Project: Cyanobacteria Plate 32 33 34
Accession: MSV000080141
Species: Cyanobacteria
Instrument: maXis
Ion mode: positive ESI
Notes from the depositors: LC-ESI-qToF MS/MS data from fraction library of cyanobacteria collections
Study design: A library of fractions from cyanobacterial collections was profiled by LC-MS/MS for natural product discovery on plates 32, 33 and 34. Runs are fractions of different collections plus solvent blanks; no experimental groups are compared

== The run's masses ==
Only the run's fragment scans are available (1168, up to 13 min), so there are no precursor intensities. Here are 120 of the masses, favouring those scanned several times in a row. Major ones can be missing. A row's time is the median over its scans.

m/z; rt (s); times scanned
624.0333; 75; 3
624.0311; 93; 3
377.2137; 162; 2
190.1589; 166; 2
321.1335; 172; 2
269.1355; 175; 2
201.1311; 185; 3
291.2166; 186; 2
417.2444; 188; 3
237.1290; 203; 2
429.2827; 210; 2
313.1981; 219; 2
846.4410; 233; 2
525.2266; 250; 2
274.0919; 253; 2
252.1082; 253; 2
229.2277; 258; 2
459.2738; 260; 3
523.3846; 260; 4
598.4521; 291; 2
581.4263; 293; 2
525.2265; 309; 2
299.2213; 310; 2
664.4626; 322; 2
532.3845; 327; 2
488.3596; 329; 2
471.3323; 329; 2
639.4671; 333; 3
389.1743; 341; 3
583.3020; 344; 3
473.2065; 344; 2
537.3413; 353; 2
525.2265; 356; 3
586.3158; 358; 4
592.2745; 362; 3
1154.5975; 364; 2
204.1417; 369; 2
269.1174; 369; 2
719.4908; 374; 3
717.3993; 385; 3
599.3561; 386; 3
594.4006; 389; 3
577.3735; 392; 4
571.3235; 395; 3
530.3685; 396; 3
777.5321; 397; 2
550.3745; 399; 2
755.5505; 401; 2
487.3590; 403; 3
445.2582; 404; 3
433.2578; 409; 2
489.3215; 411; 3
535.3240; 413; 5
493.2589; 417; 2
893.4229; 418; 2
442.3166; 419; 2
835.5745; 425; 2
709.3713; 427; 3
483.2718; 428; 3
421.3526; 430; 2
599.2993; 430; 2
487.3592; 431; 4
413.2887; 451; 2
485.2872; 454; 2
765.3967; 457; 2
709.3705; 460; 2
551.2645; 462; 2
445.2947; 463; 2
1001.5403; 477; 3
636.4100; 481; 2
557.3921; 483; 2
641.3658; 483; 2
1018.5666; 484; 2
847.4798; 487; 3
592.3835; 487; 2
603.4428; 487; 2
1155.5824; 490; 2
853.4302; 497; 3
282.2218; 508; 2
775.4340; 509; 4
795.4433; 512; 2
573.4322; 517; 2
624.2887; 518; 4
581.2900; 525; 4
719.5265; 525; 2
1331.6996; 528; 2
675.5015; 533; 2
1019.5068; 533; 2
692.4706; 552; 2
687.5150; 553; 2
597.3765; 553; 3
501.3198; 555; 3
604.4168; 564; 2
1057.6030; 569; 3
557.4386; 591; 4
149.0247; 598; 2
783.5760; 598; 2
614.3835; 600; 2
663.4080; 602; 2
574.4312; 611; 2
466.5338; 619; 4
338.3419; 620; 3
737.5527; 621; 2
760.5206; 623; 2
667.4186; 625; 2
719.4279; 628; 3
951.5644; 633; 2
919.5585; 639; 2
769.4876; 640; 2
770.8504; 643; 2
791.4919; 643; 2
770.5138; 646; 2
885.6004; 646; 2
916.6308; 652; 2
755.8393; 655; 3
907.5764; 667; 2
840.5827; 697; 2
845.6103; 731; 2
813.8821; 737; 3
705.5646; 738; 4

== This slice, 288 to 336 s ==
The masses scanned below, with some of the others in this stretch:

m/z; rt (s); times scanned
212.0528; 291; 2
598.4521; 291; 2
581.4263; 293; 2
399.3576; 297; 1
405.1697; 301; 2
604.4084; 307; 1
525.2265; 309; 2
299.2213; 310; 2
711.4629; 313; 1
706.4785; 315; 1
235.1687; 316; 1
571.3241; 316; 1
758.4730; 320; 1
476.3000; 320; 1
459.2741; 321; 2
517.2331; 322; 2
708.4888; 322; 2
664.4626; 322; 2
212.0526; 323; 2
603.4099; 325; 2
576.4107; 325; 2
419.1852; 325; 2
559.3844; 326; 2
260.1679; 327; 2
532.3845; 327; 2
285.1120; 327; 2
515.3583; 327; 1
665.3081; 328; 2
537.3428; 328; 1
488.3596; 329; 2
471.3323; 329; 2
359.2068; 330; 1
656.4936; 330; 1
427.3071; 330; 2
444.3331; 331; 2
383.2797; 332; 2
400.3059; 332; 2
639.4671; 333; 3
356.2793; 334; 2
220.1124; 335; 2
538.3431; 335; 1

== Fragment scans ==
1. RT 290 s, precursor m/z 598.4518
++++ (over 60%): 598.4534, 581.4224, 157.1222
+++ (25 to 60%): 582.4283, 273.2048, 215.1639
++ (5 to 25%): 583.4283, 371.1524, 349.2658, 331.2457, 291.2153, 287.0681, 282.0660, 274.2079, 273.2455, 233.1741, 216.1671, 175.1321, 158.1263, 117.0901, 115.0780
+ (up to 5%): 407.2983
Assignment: Likely formula C30H60O10 ([M+NH4]+, ion C30H64NO10+). Estimated probability 0.95.
Possible structures for C30H60O10 [M+NH4]+ (probability):
  10% C=CCOCC(C)OCC(C)OCC(C)OCC(C)OCC(C)OCC(C)OCC(C)OCC(C)OCC(C)O (in silico)
  5% C=CCOC(C)COC(C)COC(C)COC(C)COC(C)COC(C)COC(C)COC(C)COC(C)CO (in silico)
  3% CCC(C)(C)C(=O)OCC(C)OCC(C)OCC(C)OCC(C)OCC(C)OCC(C)OCC(C)OCC(C)O
  82% not listed
Fragment ions:
  598.4534: C30H64NO10+ precursor
  581.4224: C30H61O10+
  407.2983: C21H43O7+
  291.2153: C15H31O5+
  273.2048: C15H29O4+
  233.1741: C12H25O4+
  215.1639: C12H23O3+
  175.1321: C9H19O3+
  157.1222: C9H17O2+
  117.0901: C6H13O2+

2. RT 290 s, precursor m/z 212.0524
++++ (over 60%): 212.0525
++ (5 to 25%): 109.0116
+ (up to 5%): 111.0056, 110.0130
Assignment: Composition C13H10NS+; not identified further. Estimated probability 1.00. Class: Benzothiazoles.
Fragment ions:
  212.0525: C13H10NS+ precursor
  109.0116: C6H5S+

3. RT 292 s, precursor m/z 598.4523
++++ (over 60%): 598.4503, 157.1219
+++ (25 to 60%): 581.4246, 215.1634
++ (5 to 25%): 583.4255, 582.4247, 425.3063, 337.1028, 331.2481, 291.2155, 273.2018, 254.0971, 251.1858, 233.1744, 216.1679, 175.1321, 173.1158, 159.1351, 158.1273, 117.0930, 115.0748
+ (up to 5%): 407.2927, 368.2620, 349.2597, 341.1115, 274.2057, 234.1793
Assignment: Likely formula C30H60O10 ([M+NH4]+, ion C30H64NO10+). Estimated probability 0.95.
Possible structures for C30H60O10 [M+NH4]+ (probability):
  10% C=CCOCC(C)OCC(C)OCC(C)OCC(C)OCC(C)OCC(C)OCC(C)OCC(C)OCC(C)O (in silico)
  5% C=CCOC(C)COC(C)COC(C)COC(C)COC(C)COC(C)COC(C)COC(C)COC(C)CO (in silico)
  3% CCC(C)(C)C(=O)OCC(C)OCC(C)OCC(C)OCC(C)OCC(C)OCC(C)OCC(C)OCC(C)O
  82% not listed
Fragment ions:
  598.4503: C30H64NO10+ precursor
  582.4247: C29H60NO10+
  581.4246: C30H61O10+
  349.2597: C18H37O6+
  291.2155: C15H31O5+
  251.1858: C12H27O5+
  233.1744: C12H25O4+
  215.1634: C12H23O3+
  175.1321: C9H19O3+
  157.1219: C9H17O2+
  115.0748: C6H11O2+

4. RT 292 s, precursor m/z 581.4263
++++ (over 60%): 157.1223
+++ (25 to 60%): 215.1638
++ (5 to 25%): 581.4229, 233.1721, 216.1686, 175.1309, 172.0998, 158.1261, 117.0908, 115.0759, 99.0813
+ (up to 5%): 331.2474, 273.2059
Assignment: Comes out with scan 1, and the two masses fit one molecule, C30H60O10, as [M+NH4]+ there and [M+H]+ here. That would make the ion C30H61O10+.
Possible structures (probability):
  13% C=CCOCC(C)OCC(C)OCC(C)OCC(C)OCC(C)OCC(C)OCC(C)OCC(C)OCC(C)O as [M+H]+ (in silico)
  4% C=CCOC(C)COC(C)COC(C)COC(C)COC(C)COC(C)COC(C)COC(C)COC(C)CO as [M+H]+ (in silico)
  3% PPG (10), CC(O)COC(C)COC(C)COC(C)COC(C)COC(C)COC(C)COC(C)COC(C)COC(C)CO as [M+H-H2O]+
  80% not listed
Fragment ions:
  581.4229: C30H61O10+ precursor
  331.2474: C18H35O5+
  273.2059: C15H29O4+
  215.1638: C12H23O3+
  157.1223: C9H17O2+
  117.0908: C6H13O2+
  115.0759: C6H11O2+
  99.0813: C6H11O+

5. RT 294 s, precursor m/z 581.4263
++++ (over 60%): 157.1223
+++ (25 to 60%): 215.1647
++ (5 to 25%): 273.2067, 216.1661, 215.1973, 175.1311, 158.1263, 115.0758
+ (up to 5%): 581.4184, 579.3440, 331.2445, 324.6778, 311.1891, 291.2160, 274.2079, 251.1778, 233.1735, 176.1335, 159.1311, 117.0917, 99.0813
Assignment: Elutes with scan 1, and together they fit one molecule, C30H60O10, as [M+NH4]+ there and [M+H]+ here. That would make the ion C30H61O10+.
Possible structures (probability):
  13% C=CCOCC(C)OCC(C)OCC(C)OCC(C)OCC(C)OCC(C)OCC(C)OCC(C)OCC(C)O as [M+H]+ (in silico)
  4% C=CCOC(C)COC(C)COC(C)COC(C)COC(C)COC(C)COC(C)COC(C)COC(C)CO as [M+H]+ (in silico)
  3% PPG (10), CC(O)COC(C)COC(C)COC(C)COC(C)COC(C)COC(C)COC(C)COC(C)COC(C)CO as [M+H-H2O]+
  80% not listed
Fragment ions:
  273.2067: C15H29O4+
  251.1778: C19H23+
  233.1735: C12H25O4+
  215.1647: C12H23O3+
  157.1223: C9H17O2+
  117.0917: C6H13O2+
  115.0758: C6H11O2+

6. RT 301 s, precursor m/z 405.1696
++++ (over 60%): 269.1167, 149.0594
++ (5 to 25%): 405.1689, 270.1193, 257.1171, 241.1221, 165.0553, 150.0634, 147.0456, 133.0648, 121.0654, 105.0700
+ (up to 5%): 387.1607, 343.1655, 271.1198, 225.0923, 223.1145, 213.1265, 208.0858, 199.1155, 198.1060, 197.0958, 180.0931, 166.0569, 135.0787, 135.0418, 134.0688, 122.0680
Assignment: Small ions: 121.0654 C8H9O+, 105.0700 C8H9+. No formula scored well. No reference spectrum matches.

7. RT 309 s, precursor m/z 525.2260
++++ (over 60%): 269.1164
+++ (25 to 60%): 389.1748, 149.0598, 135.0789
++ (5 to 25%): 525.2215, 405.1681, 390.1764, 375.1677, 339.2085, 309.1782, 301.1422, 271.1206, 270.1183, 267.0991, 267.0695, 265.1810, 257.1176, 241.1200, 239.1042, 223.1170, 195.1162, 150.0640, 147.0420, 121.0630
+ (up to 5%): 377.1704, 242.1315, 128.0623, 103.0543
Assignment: Likely formula C33H32O6 ([M+H]+, ion C33H33O6+). Estimated probability 0.76. Class: Benzene and substituted derivatives.
Fragment ions:
  525.2215: C33H33O6+ precursor
  405.1681: C25H25O5+
  389.1748: C25H25O4+
  339.2085: C26H27+
  301.1422: C18H21O4+
  269.1164: C17H17O3+
  257.1176: C16H17O3+
  223.1170: C9H19O6+
  195.1162: C15H15+
  149.0598: C9H9O2+
  103.0543: C8H7+

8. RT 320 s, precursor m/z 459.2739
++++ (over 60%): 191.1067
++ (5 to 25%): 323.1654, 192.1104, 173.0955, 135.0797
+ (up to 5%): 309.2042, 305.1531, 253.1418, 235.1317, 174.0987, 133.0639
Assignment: Likely formula C27H38O6 ([M+H]+, ion C27H39O6+). Estimated probability 0.98. Class: Benzene and substituted derivatives.
Possible structures for C27H38O6 [M+H]+ (probability):
  62% CCCCOCCOCC(O)COc1ccc(C(C)(C)c2ccc(OCC3CO3)cc2)cc1
  38% not listed
Fragment ions:
  309.2042: C18H29O4+
  253.1418: C14H21O4+
  191.1067: C12H15O2+
  173.0955: C12H13O+

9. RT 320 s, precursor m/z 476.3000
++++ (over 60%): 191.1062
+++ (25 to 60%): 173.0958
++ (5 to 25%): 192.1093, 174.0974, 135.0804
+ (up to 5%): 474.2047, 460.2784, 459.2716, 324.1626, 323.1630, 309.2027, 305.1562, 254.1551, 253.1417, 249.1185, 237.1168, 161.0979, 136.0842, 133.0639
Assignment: Appears at about the same time as scan 8, and the two masses fit one molecule, C27H38O6, as [M+H]+ there and [M+NH4]+ here. [M+NH4]+ of C27H38O6, probably CCCCOCCOCC(O)COc1ccc(C(C)(C)c2ccc(OCC3CO3)cc2)cc1. Estimated probability 0.76. Class: Benzene and substituted derivatives.
Possible structures for C27H38O6 [M+NH4]+ (probability):
  76% CCCCOCCOCC(O)COc1ccc(C(C)(C)c2ccc(OCC3CO3)cc2)cc1
  24% not listed
Fragment ions:
  191.1062: C12H15O2+
  173.0958: C12H13O+
  133.0639: C9H9O+

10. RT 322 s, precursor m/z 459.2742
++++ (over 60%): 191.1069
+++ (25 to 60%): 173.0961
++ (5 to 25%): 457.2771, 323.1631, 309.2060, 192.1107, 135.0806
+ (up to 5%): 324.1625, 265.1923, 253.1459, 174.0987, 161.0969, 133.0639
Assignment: Comes out with scan 9, and the two masses fit one molecule, C27H38O6, as [M+NH4]+ there and [M+H]+ here. That would make the ion C27H39O6+.
Possible structures for C27H38O6 [M+H]+ (probability):
  63% CCCCOCCOCC(O)COc1ccc(C(C)(C)c2ccc(OCC3CO3)cc2)cc1
  37% not listed
Fragment ions:
  309.2060: C18H29O4+
  191.1069: C12H15O2+
  173.0961: C12H13O+

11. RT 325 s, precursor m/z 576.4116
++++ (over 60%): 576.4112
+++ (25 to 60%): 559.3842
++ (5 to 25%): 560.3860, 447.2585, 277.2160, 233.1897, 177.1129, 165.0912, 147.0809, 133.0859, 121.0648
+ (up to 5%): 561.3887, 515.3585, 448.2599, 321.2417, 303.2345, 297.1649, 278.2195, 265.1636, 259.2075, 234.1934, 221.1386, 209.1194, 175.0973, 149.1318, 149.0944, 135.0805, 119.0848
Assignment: [M+NH4]+ of C30H54O9, probably Anapoe-X-114, CC(C)(C)CC(C)(C)c1ccc(OCCOCCOCCOCCOCCOCCOCCOCCO)cc1. Estimated probability 0.73. Class: Benzene and substituted derivatives.
Possible structures for C30H54O9 [M+NH4]+ (probability):
  73% Anapoe-X-114, CC(C)(C)CC(C)(C)c1ccc(OCCOCCOCCOCCOCCOCCOCCOCCO)cc1
  4% CCCCCCCCc1ccc(OCCOCCOCCOCCOCCOCCOCCOCCO)cc1
  23% not listed
Fragment ions:
  576.4112: C30H58NO9+ precursor
  559.3842: C30H55O9+
  447.2585: C22H39O9+
  277.2160: C18H29O2+
  233.1897: C16H25O+
  177.1129: C8H17O4+
  165.0912: C10H13O2+
  149.1318: C11H17+
  147.0809: C10H11O+
  133.0859: C6H13O3+
  121.0648: C8H9O+

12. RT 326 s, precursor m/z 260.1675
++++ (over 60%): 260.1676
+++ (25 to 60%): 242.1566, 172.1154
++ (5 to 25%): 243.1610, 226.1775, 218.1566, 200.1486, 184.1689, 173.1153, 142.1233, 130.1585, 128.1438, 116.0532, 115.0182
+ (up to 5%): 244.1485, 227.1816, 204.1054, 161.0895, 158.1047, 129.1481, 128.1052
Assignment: Likely formula C13H25NO2S ([M+H]+, ion C13H26NO2S+). Estimated probability 0.97.
Fragment ions:
  260.1676: C13H26NO2S+ precursor
  242.1566: C13H24NOS+
  218.1566: C11H24NOS+
  204.1054: C9H18NO2S+
  184.1689: C11H22NO+
  172.1154: C9H18NS+
  142.1233: C8H16NO+
  130.1585: C8H20N+
  128.1438: C8H18N+
  116.0532: C5H10NS+

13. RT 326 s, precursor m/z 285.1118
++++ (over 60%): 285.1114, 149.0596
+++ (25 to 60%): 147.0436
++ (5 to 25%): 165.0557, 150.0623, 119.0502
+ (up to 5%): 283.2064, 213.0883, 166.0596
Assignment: Likely formula C17H16O4 ([M+H]+, ion C17H17O4+). Estimated probability 0.90.
Fragment ions:
  285.1114: C17H17O4+ precursor
  149.0596: C9H9O2+
  147.0436: C9H7O2+

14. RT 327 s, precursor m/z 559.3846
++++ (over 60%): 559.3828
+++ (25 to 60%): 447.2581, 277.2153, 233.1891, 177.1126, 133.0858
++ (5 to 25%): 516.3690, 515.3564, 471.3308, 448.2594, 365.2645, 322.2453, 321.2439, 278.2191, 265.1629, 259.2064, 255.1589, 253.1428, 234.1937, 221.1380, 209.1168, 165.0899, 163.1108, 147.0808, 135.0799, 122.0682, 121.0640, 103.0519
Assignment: Appears at about the same time as scan 11, and together they fit one molecule, C30H54O9, as [M+NH4]+ there and [M+H]+ here. The ion is then C30H55O9+.
Possible structures for C30H54O9 [M+H]+ (probability):
  46% Anapoe-X-114, CC(C)(C)CC(C)(C)c1ccc(OCCOCCOCCOCCOCCOCCOCCOCCO)cc1
  54% not listed
Fragment ions:
  559.3828: C30H55O9+ precursor
  515.3564: C28H51O8+
  471.3308: C26H47O7+
  447.2581: C22H39O9+
  321.2439: C20H33O3+
  277.2153: C18H29O2+
  265.1629: C12H25O6+
  259.2064: C18H27O+
  255.1589: C14H23O4+
  253.1428: C14H21O4+
  233.1891: C16H25O+
  221.1380: C10H21O5+
  209.1168: C12H17O3+
  177.1126: C8H17O4+
  165.0899: C10H13O2+
  163.1108: C11H15O+
  147.0808: C10H11O+
  133.0858: C6H13O3+
  121.0640: C8H9O+

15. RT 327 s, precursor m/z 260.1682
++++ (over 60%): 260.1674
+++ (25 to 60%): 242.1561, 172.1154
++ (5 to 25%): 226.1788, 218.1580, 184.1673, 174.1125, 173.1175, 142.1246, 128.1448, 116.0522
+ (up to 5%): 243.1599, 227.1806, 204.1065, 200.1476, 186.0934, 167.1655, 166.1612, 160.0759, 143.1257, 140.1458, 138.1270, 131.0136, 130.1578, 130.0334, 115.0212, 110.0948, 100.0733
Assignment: Mass differences fit H2O to 242.1561, H2S to 226.1788, C2H2O to 218.1580. Ranked ion formulas (unconfirmed): C13H26NO2S+, score 0.84. The first would be C13H25NO2S as [M+H]+. If C13H26NO2S+: assigned product ions: 242.1561 C13H24NOS+, 226.1788 C13H24NO2+, 218.1580 C11H24NOS+, 204.1065 C9H18NO2S+, 200.1476 C11H22NS+, 186.0934 C9H16NOS+, 172.1154 C9H18NS+, 138.1270 C9H16N+, 116.0522 C5H10NS+, 115.0212 C5H7OS+. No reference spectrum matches.

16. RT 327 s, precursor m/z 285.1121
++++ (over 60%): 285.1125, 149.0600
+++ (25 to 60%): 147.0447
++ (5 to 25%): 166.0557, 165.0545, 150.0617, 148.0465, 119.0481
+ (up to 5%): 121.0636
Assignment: Likely formula C17H16O4 ([M+H]+, ion C17H17O4+). Estimated probability 0.90.
Fragment ions:
  285.1125: C17H17O4+ precursor
  165.0545: C9H9O3+
  149.0600: C9H9O2+
  147.0447: C9H7O2+
  119.0481: C8H7O+

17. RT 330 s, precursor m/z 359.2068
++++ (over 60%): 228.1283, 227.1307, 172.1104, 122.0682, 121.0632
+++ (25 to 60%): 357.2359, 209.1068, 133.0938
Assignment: Ion formula probably C18H31O7+. May be an in-source fragment. Some main peaks are unassigned, so the spectrum may be mixed.

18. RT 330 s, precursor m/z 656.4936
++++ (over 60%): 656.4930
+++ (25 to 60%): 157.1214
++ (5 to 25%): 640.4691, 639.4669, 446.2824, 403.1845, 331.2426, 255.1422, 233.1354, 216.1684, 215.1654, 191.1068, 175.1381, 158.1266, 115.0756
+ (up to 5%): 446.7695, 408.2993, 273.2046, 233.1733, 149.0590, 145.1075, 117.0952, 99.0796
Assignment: Likely formula C33H66O11 ([M+NH4]+, ion C33H70NO11+). Estimated probability 0.95.
Fragment ions:
  656.4930: C33H70NO11+ precursor
  639.4669: C33H67O11+
  331.2426: C25H31+
  273.2046: C15H29O4+
  255.1422: C10H23O7+
  233.1733: C12H25O4+
  215.1654: C12H23O3+
  191.1068: C12H15O2+
  157.1214: C9H17O2+
  149.0590: C9H9O2+
  115.0756: C6H11O2+
  99.0796: C6H11O+

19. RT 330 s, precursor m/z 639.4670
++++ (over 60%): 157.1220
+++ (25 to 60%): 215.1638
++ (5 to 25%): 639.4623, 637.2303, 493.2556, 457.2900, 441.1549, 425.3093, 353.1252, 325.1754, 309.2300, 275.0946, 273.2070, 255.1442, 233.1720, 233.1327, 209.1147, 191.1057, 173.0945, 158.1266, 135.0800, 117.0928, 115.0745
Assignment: Elutes with scan 18, and the two masses fit one molecule, C33H66O11, as [M+NH4]+ there and [M+H]+ here. That would make the ion C33H67O11+.
Fragment ions:
  639.4623: C33H67O11+ precursor
  425.3093: C21H45O8+
  273.2070: C15H29O4+
  255.1442: C10H23O7+
  233.1327: C18H17+
  215.1638: C12H23O3+
  191.1057: C12H15O2+
  157.1220: C9H17O2+
  115.0745: C6H11O2+

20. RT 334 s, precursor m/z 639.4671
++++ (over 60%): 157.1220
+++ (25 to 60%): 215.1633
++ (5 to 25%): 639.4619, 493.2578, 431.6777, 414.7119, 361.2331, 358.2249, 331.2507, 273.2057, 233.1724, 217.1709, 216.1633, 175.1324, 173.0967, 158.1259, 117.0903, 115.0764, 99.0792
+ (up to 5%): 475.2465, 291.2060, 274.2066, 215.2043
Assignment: Elutes with scan 18, and the two masses fit one molecule, C33H66O11, as [M+NH4]+ there and [M+H]+ here. So this ion is probably C33H67O11+.
Fragment ions:
  639.4619: C33H67O11+ precursor
  273.2057: C15H29O4+
  215.1633: C12H23O3+
  175.1324: C9H19O3+
  173.0967: C12H13O+
  157.1220: C9H17O2+
  117.0903: C6H13O2+
  115.0764: C6H11O2+

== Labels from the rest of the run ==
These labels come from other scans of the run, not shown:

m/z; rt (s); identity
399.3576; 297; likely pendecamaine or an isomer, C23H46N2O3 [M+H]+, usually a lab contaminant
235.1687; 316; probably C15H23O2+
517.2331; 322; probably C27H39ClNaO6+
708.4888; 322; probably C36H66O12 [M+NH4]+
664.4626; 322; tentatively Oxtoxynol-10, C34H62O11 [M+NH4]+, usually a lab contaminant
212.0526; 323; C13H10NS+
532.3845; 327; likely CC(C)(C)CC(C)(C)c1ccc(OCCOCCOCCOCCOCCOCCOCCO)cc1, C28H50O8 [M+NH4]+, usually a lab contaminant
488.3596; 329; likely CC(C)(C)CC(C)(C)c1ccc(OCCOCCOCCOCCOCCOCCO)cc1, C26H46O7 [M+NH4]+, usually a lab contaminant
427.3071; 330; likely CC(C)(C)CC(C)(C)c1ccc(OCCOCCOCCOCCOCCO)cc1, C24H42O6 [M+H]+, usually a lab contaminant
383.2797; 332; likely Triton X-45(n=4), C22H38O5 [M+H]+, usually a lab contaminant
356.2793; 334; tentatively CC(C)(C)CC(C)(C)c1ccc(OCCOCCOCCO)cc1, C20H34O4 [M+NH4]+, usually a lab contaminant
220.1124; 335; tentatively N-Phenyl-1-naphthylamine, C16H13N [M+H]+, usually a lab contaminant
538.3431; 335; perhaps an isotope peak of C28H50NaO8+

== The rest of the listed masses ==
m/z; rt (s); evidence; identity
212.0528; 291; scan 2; C13H10NS+
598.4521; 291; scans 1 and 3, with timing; probably [M+NH4]+ of the molecule that gives 581.4263 (C30H60O10)
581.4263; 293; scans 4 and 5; probably C30H60O10 [M+H]+
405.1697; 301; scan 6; no label
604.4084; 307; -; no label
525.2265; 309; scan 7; probably C33H32O6 [M+H]+
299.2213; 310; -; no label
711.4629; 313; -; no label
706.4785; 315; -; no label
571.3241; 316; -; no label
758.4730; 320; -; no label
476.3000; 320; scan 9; likely CCCCOCCOCC(O)COc1ccc(C(C)(C)c2ccc(OCC3CO3)cc2)cc1, C27H38O6 [M+NH4]+, usually a lab contaminant
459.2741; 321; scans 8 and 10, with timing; probably [M+H]+ of the molecule that gives 476.3000 (C27H38O6), usually a lab contaminant
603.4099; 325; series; probably an ethoxylated polymer, one of a series with steps of C2H4O
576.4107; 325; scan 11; likely Anapoe-X-114, C30H54O9 [M+NH4]+, usually a lab contaminant
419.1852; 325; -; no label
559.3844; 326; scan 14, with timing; probably [M+H]+ of the molecule that gives 576.4107 (likely Anapoe-X-114), usually a lab contaminant
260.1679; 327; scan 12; probably C13H25NO2S [M+H]+
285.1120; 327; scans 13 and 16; probably C17H16O4 [M+H]+
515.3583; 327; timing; probably [M+H]+ of the molecule that gives 532.3845 (C28H50O8), usually a lab contaminant
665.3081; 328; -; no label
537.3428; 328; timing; probably [M+Na]+ of the molecule that gives 532.3845 (C28H50O8), usually a lab contaminant
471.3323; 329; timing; probably [M+H]+ of the molecule that gives 488.3596 (C26H46O7), usually a lab contaminant
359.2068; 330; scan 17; tentatively C18H31O7+ (the spectrum may be mixed)
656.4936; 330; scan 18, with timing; probably [M+NH4]+ of the molecule that gives 639.4671 (C33H66O11)
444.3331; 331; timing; probably [M+NH4]+ of the molecule that gives 427.3071 (likely CC(C)(C)CC(C)(C)c1ccc(OCCOCCOCCOCCOCCO)cc1), usually a lab contaminant
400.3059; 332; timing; probably [M+NH4]+ of the molecule that gives 383.2797 (likely Triton X-45(n=4)), usually a lab contaminant
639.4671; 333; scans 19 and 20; probably C33H66O11 [M+H]+

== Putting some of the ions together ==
- At 293 s, 2 masses probably come from one molecule, C30H60O10: 581.4263 [M+H]+ and 598.4521 [M+NH4]+.
- At 320 s, 2 masses probably come from one molecule, likely CCCCOCCOCC(O)COc1ccc(C(C)(C)c2ccc(OCC3CO3)cc2)cc1 (C27H38O6), usually a lab contaminant: 476.3000 [M+NH4]+ and 459.2741 [M+H]+.
- At 325 s, 2 masses probably come from one molecule, likely Anapoe-X-114 (C30H54O9), usually a lab contaminant: 576.4107 [M+NH4]+ and 559.3844 [M+H]+.
- At 327 s, 3 masses probably come from one molecule, likely CC(C)(C)CC(C)(C)c1ccc(OCCOCCOCCOCCOCCOCCOCCO)cc1 (C28H50O8), usually a lab contaminant: 532.3845 [M+NH4]+, 515.3583 [M+H]+ and 537.3428 [M+Na]+.
- At 329 s, 2 masses probably come from one molecule, likely CC(C)(C)CC(C)(C)c1ccc(OCCOCCOCCOCCOCCOCCO)cc1 (C26H46O7), usually a lab contaminant: 488.3596 [M+NH4]+ and 471.3323 [M+H]+.
- At 330 s, 2 masses probably come from one molecule, likely CC(C)(C)CC(C)(C)c1ccc(OCCOCCOCCOCCOCCO)cc1 (C24H42O6), usually a lab contaminant: 427.3071 [M+H]+ and 444.3331 [M+NH4]+.
- At 332 s, 2 masses probably come from one molecule, likely Triton X-45(n=4) (C22H38O5), usually a lab contaminant: 383.2797 [M+H]+ and 400.3059 [M+NH4]+.
- At 333 s, 2 masses probably come from one molecule, C33H66O11: 639.4671 [M+H]+ and 656.4936 [M+NH4]+.